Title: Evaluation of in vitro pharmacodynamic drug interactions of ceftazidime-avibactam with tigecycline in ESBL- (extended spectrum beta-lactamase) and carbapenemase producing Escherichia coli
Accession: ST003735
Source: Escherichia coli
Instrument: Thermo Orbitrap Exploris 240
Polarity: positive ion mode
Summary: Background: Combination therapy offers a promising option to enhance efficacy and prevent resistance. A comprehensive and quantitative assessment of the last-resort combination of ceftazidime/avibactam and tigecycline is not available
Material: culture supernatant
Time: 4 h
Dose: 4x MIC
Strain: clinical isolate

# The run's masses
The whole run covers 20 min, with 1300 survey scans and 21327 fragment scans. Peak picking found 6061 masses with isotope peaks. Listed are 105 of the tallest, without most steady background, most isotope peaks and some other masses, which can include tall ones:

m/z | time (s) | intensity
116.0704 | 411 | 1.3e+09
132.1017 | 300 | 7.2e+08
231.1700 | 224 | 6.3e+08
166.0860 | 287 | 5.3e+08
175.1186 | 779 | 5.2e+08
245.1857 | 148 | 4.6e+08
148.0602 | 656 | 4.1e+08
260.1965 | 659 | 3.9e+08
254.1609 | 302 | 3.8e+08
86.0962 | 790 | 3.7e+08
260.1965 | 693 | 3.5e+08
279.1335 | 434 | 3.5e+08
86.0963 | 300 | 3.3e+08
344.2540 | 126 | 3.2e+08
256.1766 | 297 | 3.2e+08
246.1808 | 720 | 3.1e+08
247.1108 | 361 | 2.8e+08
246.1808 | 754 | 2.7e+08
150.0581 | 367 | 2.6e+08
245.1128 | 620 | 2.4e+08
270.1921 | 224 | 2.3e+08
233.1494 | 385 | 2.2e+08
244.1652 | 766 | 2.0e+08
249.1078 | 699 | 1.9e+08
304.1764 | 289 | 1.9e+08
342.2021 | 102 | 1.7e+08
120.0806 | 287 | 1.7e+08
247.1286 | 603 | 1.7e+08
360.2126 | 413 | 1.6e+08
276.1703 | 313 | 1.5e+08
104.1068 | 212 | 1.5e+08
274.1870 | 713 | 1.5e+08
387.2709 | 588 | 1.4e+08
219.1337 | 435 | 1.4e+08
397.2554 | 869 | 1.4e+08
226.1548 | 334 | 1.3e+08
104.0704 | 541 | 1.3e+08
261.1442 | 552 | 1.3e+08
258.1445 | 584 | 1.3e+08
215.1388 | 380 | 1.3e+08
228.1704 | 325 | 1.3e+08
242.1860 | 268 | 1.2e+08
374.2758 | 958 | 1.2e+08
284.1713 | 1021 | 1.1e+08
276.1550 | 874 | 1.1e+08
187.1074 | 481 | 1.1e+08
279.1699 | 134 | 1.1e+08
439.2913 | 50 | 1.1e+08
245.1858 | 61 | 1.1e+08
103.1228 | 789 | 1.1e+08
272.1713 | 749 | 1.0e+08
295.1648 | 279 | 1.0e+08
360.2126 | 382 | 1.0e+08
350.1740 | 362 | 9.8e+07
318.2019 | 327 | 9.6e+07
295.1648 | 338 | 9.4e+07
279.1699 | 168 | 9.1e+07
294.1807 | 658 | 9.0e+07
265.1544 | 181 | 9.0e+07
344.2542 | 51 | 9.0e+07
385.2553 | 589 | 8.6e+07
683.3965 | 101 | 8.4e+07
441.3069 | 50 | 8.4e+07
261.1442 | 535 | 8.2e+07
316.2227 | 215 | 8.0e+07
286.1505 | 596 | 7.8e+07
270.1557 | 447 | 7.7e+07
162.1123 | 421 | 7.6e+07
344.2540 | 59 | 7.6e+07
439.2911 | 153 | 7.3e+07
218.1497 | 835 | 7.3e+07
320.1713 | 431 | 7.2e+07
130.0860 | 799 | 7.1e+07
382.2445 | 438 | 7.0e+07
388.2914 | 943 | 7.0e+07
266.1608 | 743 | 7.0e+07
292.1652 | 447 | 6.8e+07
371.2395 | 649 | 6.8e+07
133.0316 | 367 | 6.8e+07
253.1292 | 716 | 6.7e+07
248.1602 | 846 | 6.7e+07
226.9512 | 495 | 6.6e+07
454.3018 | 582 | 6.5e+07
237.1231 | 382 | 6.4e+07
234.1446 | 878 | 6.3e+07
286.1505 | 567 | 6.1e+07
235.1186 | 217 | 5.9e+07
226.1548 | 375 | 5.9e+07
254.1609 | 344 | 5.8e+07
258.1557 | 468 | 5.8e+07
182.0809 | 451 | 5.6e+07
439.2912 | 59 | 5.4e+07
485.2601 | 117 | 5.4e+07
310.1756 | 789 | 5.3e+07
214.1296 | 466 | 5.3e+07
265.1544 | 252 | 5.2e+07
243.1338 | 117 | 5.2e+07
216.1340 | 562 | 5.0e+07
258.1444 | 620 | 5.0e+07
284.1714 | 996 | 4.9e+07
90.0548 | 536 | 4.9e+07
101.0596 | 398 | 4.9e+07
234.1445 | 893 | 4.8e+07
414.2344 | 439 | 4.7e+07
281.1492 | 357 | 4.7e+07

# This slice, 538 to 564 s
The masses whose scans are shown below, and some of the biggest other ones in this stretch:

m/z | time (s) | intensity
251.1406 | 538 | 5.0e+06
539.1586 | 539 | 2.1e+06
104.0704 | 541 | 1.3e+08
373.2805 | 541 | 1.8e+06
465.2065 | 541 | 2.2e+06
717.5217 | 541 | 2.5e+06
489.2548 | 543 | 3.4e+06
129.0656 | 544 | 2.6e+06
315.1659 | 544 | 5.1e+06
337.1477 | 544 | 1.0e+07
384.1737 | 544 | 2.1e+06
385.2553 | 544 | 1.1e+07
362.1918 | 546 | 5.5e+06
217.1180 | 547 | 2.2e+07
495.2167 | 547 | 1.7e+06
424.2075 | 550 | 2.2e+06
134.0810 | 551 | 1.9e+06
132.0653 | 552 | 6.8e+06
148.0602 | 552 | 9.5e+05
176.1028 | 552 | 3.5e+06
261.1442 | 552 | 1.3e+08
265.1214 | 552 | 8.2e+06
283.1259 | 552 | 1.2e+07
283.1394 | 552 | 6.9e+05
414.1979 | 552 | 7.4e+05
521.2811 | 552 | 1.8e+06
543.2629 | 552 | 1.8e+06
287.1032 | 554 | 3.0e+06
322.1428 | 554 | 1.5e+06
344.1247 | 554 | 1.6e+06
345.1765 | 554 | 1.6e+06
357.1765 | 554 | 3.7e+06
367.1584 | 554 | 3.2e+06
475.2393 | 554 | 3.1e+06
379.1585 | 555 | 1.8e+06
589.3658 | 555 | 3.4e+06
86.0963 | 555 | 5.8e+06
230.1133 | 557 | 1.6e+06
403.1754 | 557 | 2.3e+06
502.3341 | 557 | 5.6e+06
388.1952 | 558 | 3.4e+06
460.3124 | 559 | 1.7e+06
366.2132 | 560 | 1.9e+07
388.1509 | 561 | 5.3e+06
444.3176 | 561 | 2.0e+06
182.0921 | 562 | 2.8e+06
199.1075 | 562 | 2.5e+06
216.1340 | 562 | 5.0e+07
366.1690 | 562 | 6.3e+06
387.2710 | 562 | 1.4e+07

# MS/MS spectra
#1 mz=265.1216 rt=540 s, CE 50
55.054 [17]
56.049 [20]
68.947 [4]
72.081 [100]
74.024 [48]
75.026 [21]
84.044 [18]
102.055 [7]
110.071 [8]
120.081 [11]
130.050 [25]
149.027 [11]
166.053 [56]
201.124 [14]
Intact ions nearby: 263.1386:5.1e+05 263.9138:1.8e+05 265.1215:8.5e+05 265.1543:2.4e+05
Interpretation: Tentatively CC(C)C(N)C(=O)NC(CC[S+](C)[O-])C(=O)O or a related isomer (C10H20N2O4S, [M+H]+). Class: Carboxylic acids and derivatives.
Fragment ions: 55.054 C4H7+; 56.049 C3H6N+; 72.081 C4H10N+; 74.024 C2H4NO2+; 84.044 C4H6NO+; 102.055 C4H8NO2+; 120.081 C8H10N+; 130.050 C5H8NO3+; 149.027 C5H9O3S+; 166.053 C5H12NO3S+ (loss of C5H9NO); 201.124 C9H17N2O3+ (loss of CH4OS)

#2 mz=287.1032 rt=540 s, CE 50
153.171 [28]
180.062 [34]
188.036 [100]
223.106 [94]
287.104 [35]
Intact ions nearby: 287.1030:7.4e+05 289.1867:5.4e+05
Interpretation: Elutes with scan 1, and the two masses fit one molecule, C10H20N2O4S, as [M+H]+ there and [M+Na]+ here. The ion is then C10H20N2NaO4S+.

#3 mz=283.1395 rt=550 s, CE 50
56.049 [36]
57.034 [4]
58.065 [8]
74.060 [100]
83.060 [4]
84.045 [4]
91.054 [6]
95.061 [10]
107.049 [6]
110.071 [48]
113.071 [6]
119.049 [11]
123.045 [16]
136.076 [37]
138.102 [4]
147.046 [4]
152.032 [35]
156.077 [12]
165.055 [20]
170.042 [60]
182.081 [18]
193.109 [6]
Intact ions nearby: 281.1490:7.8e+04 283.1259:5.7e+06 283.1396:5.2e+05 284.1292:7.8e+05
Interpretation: The ion is C12H19N4O4+. This ion alone may not settle the call.
Fragment ions: 56.049 C3H6N+; 57.034 C3H5O+; 58.065 C3H8N+; 74.060 C3H8NO+; 91.054 C7H7+; 95.061 C5H7N2+; 107.049 C7H7O+; 110.071 C5H8N3+; 113.071 C5H9N2O+; 119.049 C8H7O+; 123.045 C7H7O2+; 136.076 C8H10NO+; 138.102 C7H12N3+; 152.032 C5H4N4O2+•; 156.077 C6H10N3O2+; 165.055 C9H9O3+; 170.042 C5H6N4O3+•; 182.081 C9H12NO3+

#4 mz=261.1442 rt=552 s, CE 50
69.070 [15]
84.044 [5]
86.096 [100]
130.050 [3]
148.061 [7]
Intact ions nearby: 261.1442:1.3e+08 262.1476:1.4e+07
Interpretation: Level 3: C11H20N2O5 | [M+H]+ | Leu-Glu or isomer | CC(C)CC(N)C(=O)NC(CCC(=O)O)C(=O)O Alternative with the same formula: Isoleucylglutamate (CCC(C)C(N)C(=O)NC(CCC(=O)O)C(=O)O). Class: Organic acids and derivatives / Carboxylic acids and derivatives.
Fragment ions: 69.070 C5H9+; 84.044 C4H6NO+; 86.096 C5H12N+; 130.050 C5H8NO3+; 148.061 C5H10NO4+

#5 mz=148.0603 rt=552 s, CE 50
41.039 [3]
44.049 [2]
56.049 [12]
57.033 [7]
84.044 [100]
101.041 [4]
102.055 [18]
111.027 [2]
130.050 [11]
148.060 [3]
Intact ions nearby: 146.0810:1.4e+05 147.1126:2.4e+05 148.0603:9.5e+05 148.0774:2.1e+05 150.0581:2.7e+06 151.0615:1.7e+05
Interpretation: Best structure, with high confidence: glutamic acid, NC(CCC(=O)O)C(=O)O (C5H9NO4, [M+H]+). Class: Carboxylic acids and derivatives.
Fragment ions: 56.049 C3H6N+ (loss of C2H4O4); 57.033 C3H5O+ (loss of C2H5NO3); 84.044 C4H6NO+ (loss of CH2O2 + H2O); 102.055 C4H8NO2+ (loss of CH2O2); 130.050 C5H8NO3+ (loss of H2O); 148.060 precursor
Ranked candidates for C5H9NO4 [M+H]+: glutamic acid, NC(CCC(=O)O)C(=O)O, p=92%; none of these, p=8%

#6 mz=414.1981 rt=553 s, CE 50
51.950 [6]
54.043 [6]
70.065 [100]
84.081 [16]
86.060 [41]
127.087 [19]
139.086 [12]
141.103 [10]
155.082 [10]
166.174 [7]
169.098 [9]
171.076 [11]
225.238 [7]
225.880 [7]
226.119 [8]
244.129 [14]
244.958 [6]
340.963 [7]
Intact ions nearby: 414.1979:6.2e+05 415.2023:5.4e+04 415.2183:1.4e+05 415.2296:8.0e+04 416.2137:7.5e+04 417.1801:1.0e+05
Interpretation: Likely formula C17H27N5O7 ([M+H]+, ion C17H28N5O7+). Class: Polypeptides.
Fragment ions: 70.065 C4H8N+; 84.081 C5H10N+; 86.060 C4H8NO+; 127.087 C6H11N2O+; 139.086 C7H11N2O+; 155.082 C7H11N2O2+; 169.098 C8H13N2O2+; 171.076 C7H11N2O3+; 226.119 C10H16N3O3+; 244.129 C10H18N3O4+
Ranked candidates for C17H27N5O7 [M+H]+: CC(NC(=O)C1CCCN1C(=O)CNC(=O)C1CC(O)CN1)C(=O)NCC(=O)O (in silico), p=17%; none of these, p=83%

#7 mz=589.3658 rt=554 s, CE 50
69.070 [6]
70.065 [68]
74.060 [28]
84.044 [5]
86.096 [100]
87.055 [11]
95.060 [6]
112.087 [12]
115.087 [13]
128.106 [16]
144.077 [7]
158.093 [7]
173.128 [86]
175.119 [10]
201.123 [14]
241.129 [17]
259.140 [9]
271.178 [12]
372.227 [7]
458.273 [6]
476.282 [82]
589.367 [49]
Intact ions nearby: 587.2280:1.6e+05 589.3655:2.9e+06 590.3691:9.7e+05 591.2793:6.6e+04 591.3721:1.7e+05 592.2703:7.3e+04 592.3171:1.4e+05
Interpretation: Likely formula C25H48N8O8 ([M+H]+, ion C25H49N8O8+). Class: Carboxylic acids and derivatives.
Fragment ions: 69.070 C5H9+; 70.065 C4H8N+; 74.060 C3H8NO+; 84.044 C4H6NO+; 86.096 C5H12N+; 87.055 C3H7N2O+; 95.060 C5H7N2+; 112.087 C5H10N3+; 115.087 C5H11N2O+; 128.106 C7H14NO+; 144.077 C5H10N3O2+; 158.093 C6H12N3O2+; 173.128 C8H17N2O2+; 175.119 C6H15N4O2+; 201.123 C9H17N2O3+; 476.282 C19H38N7O7+; 589.367 precursor

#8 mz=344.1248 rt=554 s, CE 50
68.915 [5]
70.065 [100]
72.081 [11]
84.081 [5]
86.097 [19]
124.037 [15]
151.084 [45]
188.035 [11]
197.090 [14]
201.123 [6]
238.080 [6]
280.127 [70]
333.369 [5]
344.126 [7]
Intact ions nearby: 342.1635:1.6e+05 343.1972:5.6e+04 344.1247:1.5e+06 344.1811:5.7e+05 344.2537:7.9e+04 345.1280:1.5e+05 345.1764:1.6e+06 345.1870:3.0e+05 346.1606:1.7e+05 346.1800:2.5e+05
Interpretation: Likely formula C12H23N3O5S ([M+Na]+, ion C12H23N3NaO5S+). Class: Polypeptides. This ion alone may not settle the call.
Fragment ions: 70.065 C4H8N+; 72.081 C4H10N+; 84.081 C5H10N+; 86.097 C5H12N+; 124.037 C4H7NNaO2+; 151.084 C6H12N2NaO+; 197.090 C7H14N2NaO3+; 201.123 C9H17N2O3+; 238.080 C8H13N3NaO4+; 280.127 C11H19N3NaO4+ (loss of CH4OS); 344.126 precursor

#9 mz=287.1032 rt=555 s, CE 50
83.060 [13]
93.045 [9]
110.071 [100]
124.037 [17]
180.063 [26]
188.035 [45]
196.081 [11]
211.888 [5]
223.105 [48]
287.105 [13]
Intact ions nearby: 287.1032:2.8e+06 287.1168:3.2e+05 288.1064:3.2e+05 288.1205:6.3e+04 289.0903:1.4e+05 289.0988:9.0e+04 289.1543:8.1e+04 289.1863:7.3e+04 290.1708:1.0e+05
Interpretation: This mass peaks at the same time as that of scan 1, and the two masses fit one molecule, C10H20N2O4S, as [M+H]+ there and [M+Na]+ here. The ion is then C10H20N2NaO4S+.
Fragment ions: 83.060 C4H7N2+; 93.045 C5H5N2+; 124.037 C4H7NNaO2+; 180.063 C7H11NNaO3+; 188.035 C5H11NNaO3S+ (loss of C5H9NO); 223.105 C9H16N2NaO3+ (loss of CH4OS); 287.105 precursor

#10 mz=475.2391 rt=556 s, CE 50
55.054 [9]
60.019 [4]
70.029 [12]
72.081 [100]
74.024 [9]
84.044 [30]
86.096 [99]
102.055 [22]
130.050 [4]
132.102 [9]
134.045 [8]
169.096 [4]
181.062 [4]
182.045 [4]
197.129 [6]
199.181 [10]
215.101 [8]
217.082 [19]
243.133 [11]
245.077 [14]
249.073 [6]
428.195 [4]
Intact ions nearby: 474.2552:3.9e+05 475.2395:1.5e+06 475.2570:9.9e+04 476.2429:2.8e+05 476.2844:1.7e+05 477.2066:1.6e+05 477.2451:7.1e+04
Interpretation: Likely formula C20H34N4O9 ([M+H]+, ion C20H35N4O9+). Class: Polypeptides.
Fragment ions: 55.054 C4H7+; 70.029 C3H4NO+; 72.081 C4H10N+; 74.024 C2H4NO2+; 84.044 C4H6NO+; 86.096 C5H12N+; 102.055 C4H8NO2+; 132.102 C6H14NO2+; 134.045 C4H8NO4+; 169.096 C8H13N2O2+; 197.129 C10H17N2O2+; 199.181 C11H23N2O+; 217.082 C8H13N2O5+; 243.133 C11H19N2O4+; 245.077 C9H13N2O6+; 249.073 C8H13N2O7+

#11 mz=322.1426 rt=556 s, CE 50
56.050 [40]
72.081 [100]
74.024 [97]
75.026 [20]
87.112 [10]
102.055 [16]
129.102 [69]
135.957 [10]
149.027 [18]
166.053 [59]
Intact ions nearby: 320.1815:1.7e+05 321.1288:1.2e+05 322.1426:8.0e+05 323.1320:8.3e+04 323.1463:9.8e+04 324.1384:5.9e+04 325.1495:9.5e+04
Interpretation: Elutes with scan 8, and the two masses fit one molecule, C12H23N3O5S, as [M+Na]+ there and [M+H]+ here. That would make the ion C12H24N3O5S+.
Fragment ions: 56.050 C3H6N+; 72.081 C4H10N+; 74.024 C2H4NO2+; 102.055 C4H8NO2+; 129.102 C6H13N2O+; 149.027 C5H9O3S+; 166.053 C5H12NO3S+
Ranked candidates for C12H23N3O5S [M+H]+: CC(C)C(NC(=O)CN)C(=O)NC(CCS(C)=O)C(=O)O (in silico), p=11%; CC(C)C(N)C(=O)NCC(=O)NC(CCS(C)=O)C(=O)O (in silico), p=3%; none of these, p=86%

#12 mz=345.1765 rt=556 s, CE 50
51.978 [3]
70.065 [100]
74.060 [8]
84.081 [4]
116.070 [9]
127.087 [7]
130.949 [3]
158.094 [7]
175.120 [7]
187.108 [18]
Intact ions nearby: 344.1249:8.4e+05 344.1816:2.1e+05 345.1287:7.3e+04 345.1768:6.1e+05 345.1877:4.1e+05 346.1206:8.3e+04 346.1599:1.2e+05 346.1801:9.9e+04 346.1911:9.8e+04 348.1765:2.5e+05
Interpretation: Likely formula C14H24N4O6 ([M+H]+, ion C14H25N4O6+). Class: Polypeptides.
Fragment ions: 70.065 C4H8N+; 74.060 C3H8NO+; 84.081 C5H10N+; 116.070 C5H10NO2+; 127.087 C6H11N2O+; 187.108 C8H15N2O3+
Ranked candidates for C14H24N4O6 [M+H]+: CC(NC(=O)C1CCCN1C(=O)CNC(=O)C(N)C(C)O)C(=O)O (in silico), p=18%; none of these, p=82%

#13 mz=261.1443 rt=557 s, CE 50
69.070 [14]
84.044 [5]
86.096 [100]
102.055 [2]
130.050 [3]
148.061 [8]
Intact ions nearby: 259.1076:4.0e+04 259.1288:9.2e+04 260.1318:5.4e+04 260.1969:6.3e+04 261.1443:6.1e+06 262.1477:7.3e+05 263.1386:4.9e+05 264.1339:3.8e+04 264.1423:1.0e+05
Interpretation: Level 3: C11H20N2O5 | [M+H]+ | Leu-Glu or isomer | CC(C)CC(N)C(=O)NC(CCC(=O)O)C(=O)O The isomer Isoleucylglutamate (CCC(C)C(N)C(=O)NC(CCC(=O)O)C(=O)O) fits about as well. Belongs to Organic acids and derivatives > Carboxylic acids and derivatives.
Fragment ions: 69.070 C5H9+; 84.044 C4H6NO+; 86.096 C5H12N+; 102.055 C4H8NO2+; 130.050 C5H8NO3+; 148.061 C5H10NO4+

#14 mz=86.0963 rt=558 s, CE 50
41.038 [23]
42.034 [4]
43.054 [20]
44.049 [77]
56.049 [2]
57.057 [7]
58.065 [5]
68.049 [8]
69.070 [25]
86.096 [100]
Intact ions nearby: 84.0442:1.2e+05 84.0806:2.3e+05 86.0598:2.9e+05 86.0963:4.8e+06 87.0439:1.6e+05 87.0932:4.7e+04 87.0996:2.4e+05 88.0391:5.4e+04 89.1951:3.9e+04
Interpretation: The ion is C5H12N+.
Fragment ions: 41.038 C3H5+ (loss of C2H7N); 42.034 C2H4N+ (loss of C3H8); 43.054 C3H7+ (loss of C2H5N); 44.049 C2H6N+ (loss of C3H6); 58.065 C3H8N+ (loss of C2H4); 69.070 C5H9+ (loss of NH3); 86.096 precursor

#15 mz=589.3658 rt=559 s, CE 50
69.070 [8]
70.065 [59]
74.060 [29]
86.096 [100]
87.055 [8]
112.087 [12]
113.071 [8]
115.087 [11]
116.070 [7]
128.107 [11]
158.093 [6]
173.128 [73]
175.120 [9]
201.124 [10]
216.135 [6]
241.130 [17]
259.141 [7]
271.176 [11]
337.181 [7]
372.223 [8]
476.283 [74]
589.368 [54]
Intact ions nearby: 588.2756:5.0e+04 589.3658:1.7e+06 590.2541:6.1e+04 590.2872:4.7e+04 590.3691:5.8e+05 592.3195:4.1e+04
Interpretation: Likely formula C25H48N8O8 ([M+H]+, ion C25H49N8O8+). Class: Carboxylic acids and derivatives.
Fragment ions: 69.070 C5H9+; 70.065 C4H8N+; 74.060 C3H8NO+; 86.096 C5H12N+; 87.055 C3H7N2O+; 112.087 C5H10N3+; 113.071 C5H9N2O+; 115.087 C5H11N2O+; 116.070 C5H10NO2+; 128.107 C7H14NO+; 158.093 C6H12N3O2+; 173.128 C8H17N2O2+; 201.124 C9H17N2O3+; 216.135 C9H18N3O3+; 241.130 C10H17N4O3+; 259.141 C11H15N8+; 271.176 C12H23N4O3+; 372.223 C16H30N5O5+; 476.283 C19H38N7O7+; 589.368 precursor

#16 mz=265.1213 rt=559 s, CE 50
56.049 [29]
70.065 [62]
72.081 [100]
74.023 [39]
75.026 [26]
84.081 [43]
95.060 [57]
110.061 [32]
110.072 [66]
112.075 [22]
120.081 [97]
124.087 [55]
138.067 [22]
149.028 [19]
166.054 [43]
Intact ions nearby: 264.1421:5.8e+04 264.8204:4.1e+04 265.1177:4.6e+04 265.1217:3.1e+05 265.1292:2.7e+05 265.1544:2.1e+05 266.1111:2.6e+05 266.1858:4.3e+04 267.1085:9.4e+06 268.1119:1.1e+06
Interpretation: Likely formula C10H20N2O4S ([M+H]+, ion C10H21N2O4S+). Class: Carboxylic acids and derivatives. The spectrum may be mixed.
Fragment ions: 56.049 C3H6N+; 70.065 C4H8N+; 72.081 C4H10N+; 74.023 C2H4NO2+; 75.026 C3H7S+; 84.081 C5H10N+; 95.060 C5H7N2+; 110.061 C6H8NO+; 120.081 C8H10N+; 138.067 C8H10O2+•; 166.054 C5H12NO3S+ (loss of C5H9NO)
Ranked candidates for C10H20N2O4S [M+H]+: CC(C)C(N)C(=O)NC(CC[S+](C)[O-])C(=O)O, p=21%; none of these, p=79%

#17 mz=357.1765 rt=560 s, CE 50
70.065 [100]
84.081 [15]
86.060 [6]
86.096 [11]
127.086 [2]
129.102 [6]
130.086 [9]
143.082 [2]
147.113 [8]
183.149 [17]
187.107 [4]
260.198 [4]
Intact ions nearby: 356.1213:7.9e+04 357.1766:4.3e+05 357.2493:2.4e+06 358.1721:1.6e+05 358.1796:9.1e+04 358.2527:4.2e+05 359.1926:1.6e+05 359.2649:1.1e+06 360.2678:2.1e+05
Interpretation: Likely formula C15H24N4O6 ([M+H]+, ion C15H25N4O6+).
Fragment ions: 70.065 C4H8N+; 84.081 C5H10N+; 86.060 C4H8NO+; 86.096 C5H12N+; 129.102 C6H13N2O+; 130.086 C6H12NO2+; 147.113 C6H15N2O2+; 183.149 C10H19N2O+
Ranked candidates for C15H24N4O6 [M+H]+: CC(NC(=O)C1CCCN1C(=O)CNC(=O)C1CC(O)CN1)C(=O)O (in silico), p=18%; none of these, p=82%

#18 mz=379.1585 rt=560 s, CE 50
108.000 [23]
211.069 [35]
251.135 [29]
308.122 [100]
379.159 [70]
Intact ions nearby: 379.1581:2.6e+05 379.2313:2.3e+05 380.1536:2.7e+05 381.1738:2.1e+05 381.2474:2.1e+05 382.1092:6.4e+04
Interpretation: Elutes with scan 17, and together they fit one molecule, C15H24N4O6, as [M+H]+ there and [M+Na]+ here. That would make the ion C15H24N4NaO6+.
Fragment ions: 211.069 C7H12N2NaO4+; 251.135 C8H19N4O5+; 308.122 C12H19N3NaO5+ (loss of C3H5NO); 379.159 precursor

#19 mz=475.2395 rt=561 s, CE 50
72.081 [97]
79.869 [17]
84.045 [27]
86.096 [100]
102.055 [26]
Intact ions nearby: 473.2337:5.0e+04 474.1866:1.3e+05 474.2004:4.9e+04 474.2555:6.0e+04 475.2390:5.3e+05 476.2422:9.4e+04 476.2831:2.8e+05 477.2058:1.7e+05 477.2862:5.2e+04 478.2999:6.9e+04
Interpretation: The ion is C20H35N4O9+. Class: Polypeptides. A better scan would help confirm this.
Fragment ions: 72.081 C4H10N+; 84.045 C4H6NO+; 86.096 C5H12N+; 102.055 C4H8NO2+

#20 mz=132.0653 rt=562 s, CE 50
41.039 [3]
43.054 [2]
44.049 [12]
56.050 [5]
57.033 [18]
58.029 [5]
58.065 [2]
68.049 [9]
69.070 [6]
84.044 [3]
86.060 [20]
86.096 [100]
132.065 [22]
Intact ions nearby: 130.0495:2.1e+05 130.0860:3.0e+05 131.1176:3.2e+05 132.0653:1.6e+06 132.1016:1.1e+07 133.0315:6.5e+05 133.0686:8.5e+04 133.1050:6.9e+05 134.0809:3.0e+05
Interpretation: The ion is C5H10NO3+. Much of the strong signal is not assigned to this ion. The spectrum may be mixed.

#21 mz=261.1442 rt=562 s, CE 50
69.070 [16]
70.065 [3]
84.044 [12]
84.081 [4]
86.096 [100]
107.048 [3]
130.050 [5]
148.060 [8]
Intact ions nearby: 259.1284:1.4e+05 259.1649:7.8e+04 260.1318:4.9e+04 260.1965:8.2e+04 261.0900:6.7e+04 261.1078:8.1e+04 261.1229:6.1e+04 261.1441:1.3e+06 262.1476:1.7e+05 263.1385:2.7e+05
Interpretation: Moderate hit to Leu-Glu, CC(C)CC(N)C(=O)NC(CCC(=O)O)C(=O)O; C11H20N2O5 as [M+H]+. The formula is firmer than the structure. Compound class: Carboxylic acids and derivatives.
Fragment ions: 69.070 C5H9+; 70.065 C4H8N+; 84.044 C4H6NO+; 84.081 C5H10N+; 86.096 C5H12N+; 107.048 C7H7O+; 130.050 C5H8NO3+; 148.060 C5H10NO4+

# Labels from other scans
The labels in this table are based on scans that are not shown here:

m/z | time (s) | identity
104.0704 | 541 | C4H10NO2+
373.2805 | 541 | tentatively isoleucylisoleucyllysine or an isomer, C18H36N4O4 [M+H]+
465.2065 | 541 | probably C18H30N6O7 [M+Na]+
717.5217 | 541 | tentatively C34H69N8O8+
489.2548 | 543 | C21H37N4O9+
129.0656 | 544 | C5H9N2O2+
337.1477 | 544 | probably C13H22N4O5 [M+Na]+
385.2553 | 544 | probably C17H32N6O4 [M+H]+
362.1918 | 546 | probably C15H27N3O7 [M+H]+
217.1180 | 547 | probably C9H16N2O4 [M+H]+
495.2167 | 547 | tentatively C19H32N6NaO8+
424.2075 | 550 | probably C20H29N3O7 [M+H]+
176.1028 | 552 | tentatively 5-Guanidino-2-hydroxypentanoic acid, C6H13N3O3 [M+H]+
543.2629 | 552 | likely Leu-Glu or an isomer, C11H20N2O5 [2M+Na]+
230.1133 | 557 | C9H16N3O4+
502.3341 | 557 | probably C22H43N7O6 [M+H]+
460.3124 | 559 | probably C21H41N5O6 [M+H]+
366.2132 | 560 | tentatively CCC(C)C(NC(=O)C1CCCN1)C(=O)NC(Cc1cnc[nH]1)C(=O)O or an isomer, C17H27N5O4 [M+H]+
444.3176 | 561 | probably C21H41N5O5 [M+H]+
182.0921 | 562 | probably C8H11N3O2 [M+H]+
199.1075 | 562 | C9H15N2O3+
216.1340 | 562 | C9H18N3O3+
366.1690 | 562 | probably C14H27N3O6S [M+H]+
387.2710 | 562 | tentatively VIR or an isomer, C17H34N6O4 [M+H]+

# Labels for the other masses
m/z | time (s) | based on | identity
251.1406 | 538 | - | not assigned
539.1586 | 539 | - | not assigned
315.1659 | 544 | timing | probably [M+H]+ of the molecule that gives 337.1477 (C13H22N4O5)
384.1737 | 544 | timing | probably [M+Na]+ of the molecule that gives 362.1918 (C15H27N3O7)
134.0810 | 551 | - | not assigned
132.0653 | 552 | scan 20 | probably C5H10NO3+ (the spectrum may be mixed)
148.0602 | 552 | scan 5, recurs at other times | glutamic acid, C5H9NO4 [M+H]+ (perhaps background, or a peak's tail)
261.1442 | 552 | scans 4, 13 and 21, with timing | probably [M+H]+ of the molecule that gives 543.2629 (likely Leu-Glu or an isomer)
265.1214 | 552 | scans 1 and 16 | tentatively CC(C)C(N)C(=O)NC(CC[S+](C)[O-])C(=O)O or an isomer, C10H20N2O4S [M+H]+
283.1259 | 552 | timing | probably [M+Na]+ of the molecule that gives 543.2629 (likely Leu-Glu or an isomer)
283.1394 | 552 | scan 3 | probably C12H19N4O4+
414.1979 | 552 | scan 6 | probably C17H27N5O7 [M+H]+
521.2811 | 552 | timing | probably [2M+H]+ of the molecule that gives 543.2629 (likely Leu-Glu or an isomer)
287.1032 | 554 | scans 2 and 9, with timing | probably [M+Na]+ of the molecule that gives 265.1214 (tentatively CC(C)C(N)C(=O)NC(CC[S+](C)[O-])C(=O)O or an isomer)
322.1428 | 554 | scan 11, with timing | probably [M+H]+ of the molecule that gives 344.1247 (C12H23N3O5S)
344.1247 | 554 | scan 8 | probably C12H23N3O5S [M+Na]+
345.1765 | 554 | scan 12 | probably C14H24N4O6 [M+H]+
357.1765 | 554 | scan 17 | probably C15H24N4O6 [M+H]+
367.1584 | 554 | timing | probably [M+Na]+ of the molecule that gives 345.1765 (C14H24N4O6)
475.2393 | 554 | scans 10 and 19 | probably C20H34N4O9 [M+H]+
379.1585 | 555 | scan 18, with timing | probably [M+Na]+ of the molecule that gives 357.1765 (C15H24N4O6)
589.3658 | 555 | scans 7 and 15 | probably C25H48N8O8 [M+H]+
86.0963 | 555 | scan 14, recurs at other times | C5H12N+ (perhaps background, or a peak's tail)
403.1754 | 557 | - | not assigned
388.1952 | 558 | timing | probably [M+Na]+ of the molecule that gives 366.2132 (C17H27N5O4)
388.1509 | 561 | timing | probably [M+Na]+ of the molecule that gives 366.1690 (C14H27N3O6S)

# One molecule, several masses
- At 544 s, 2 masses probably come from one molecule, C13H22N4O5: 337.1477 [M+Na]+ and 315.1659 [M+H]+.
- At 546 s, 2 masses probably come from one molecule, C15H27N3O7: 362.1918 [M+H]+ and 384.1737 [M+Na]+.
- At 552 s, 4 masses probably come from one molecule, likely Leu-Glu or an isomer (C11H20N2O5): 543.2629 [2M+Na]+, 261.1442 [M+H]+, 283.1259 [M+Na]+ and 521.2811 [2M+H]+.
- At 552 s, 2 masses probably come from one molecule, tentatively CC(C)C(N)C(=O)NC(CC[S+](C)[O-])C(=O)O or an isomer (C10H20N2O4S): 265.1214 [M+H]+ and 287.1032 [M+Na]+.
- At 554 s, 2 masses probably come from one molecule, C15H24N4O6: 357.1765 [M+H]+ and 379.1585 [M+Na]+.
- At 554 s, 2 masses probably come from one molecule, C12H23N3O5S: 344.1247 [M+Na]+ and 322.1428 [M+H]+.
- At 554 s, 2 masses probably come from one molecule, C14H24N4O6: 345.1765 [M+H]+ and 367.1584 [M+Na]+.
- At 560 s, 2 masses probably come from one molecule, tentatively CCC(C)C(NC(=O)C1CCCN1)C(=O)NC(Cc1cnc[nH]1)C(=O)O or an isomer (C17H27N5O4): 366.2132 [M+H]+ and 388.1952 [M+Na]+.
- At 562 s, 2 masses probably come from one molecule, C14H27N3O6S: 366.1690 [M+H]+ and 388.1509 [M+Na]+.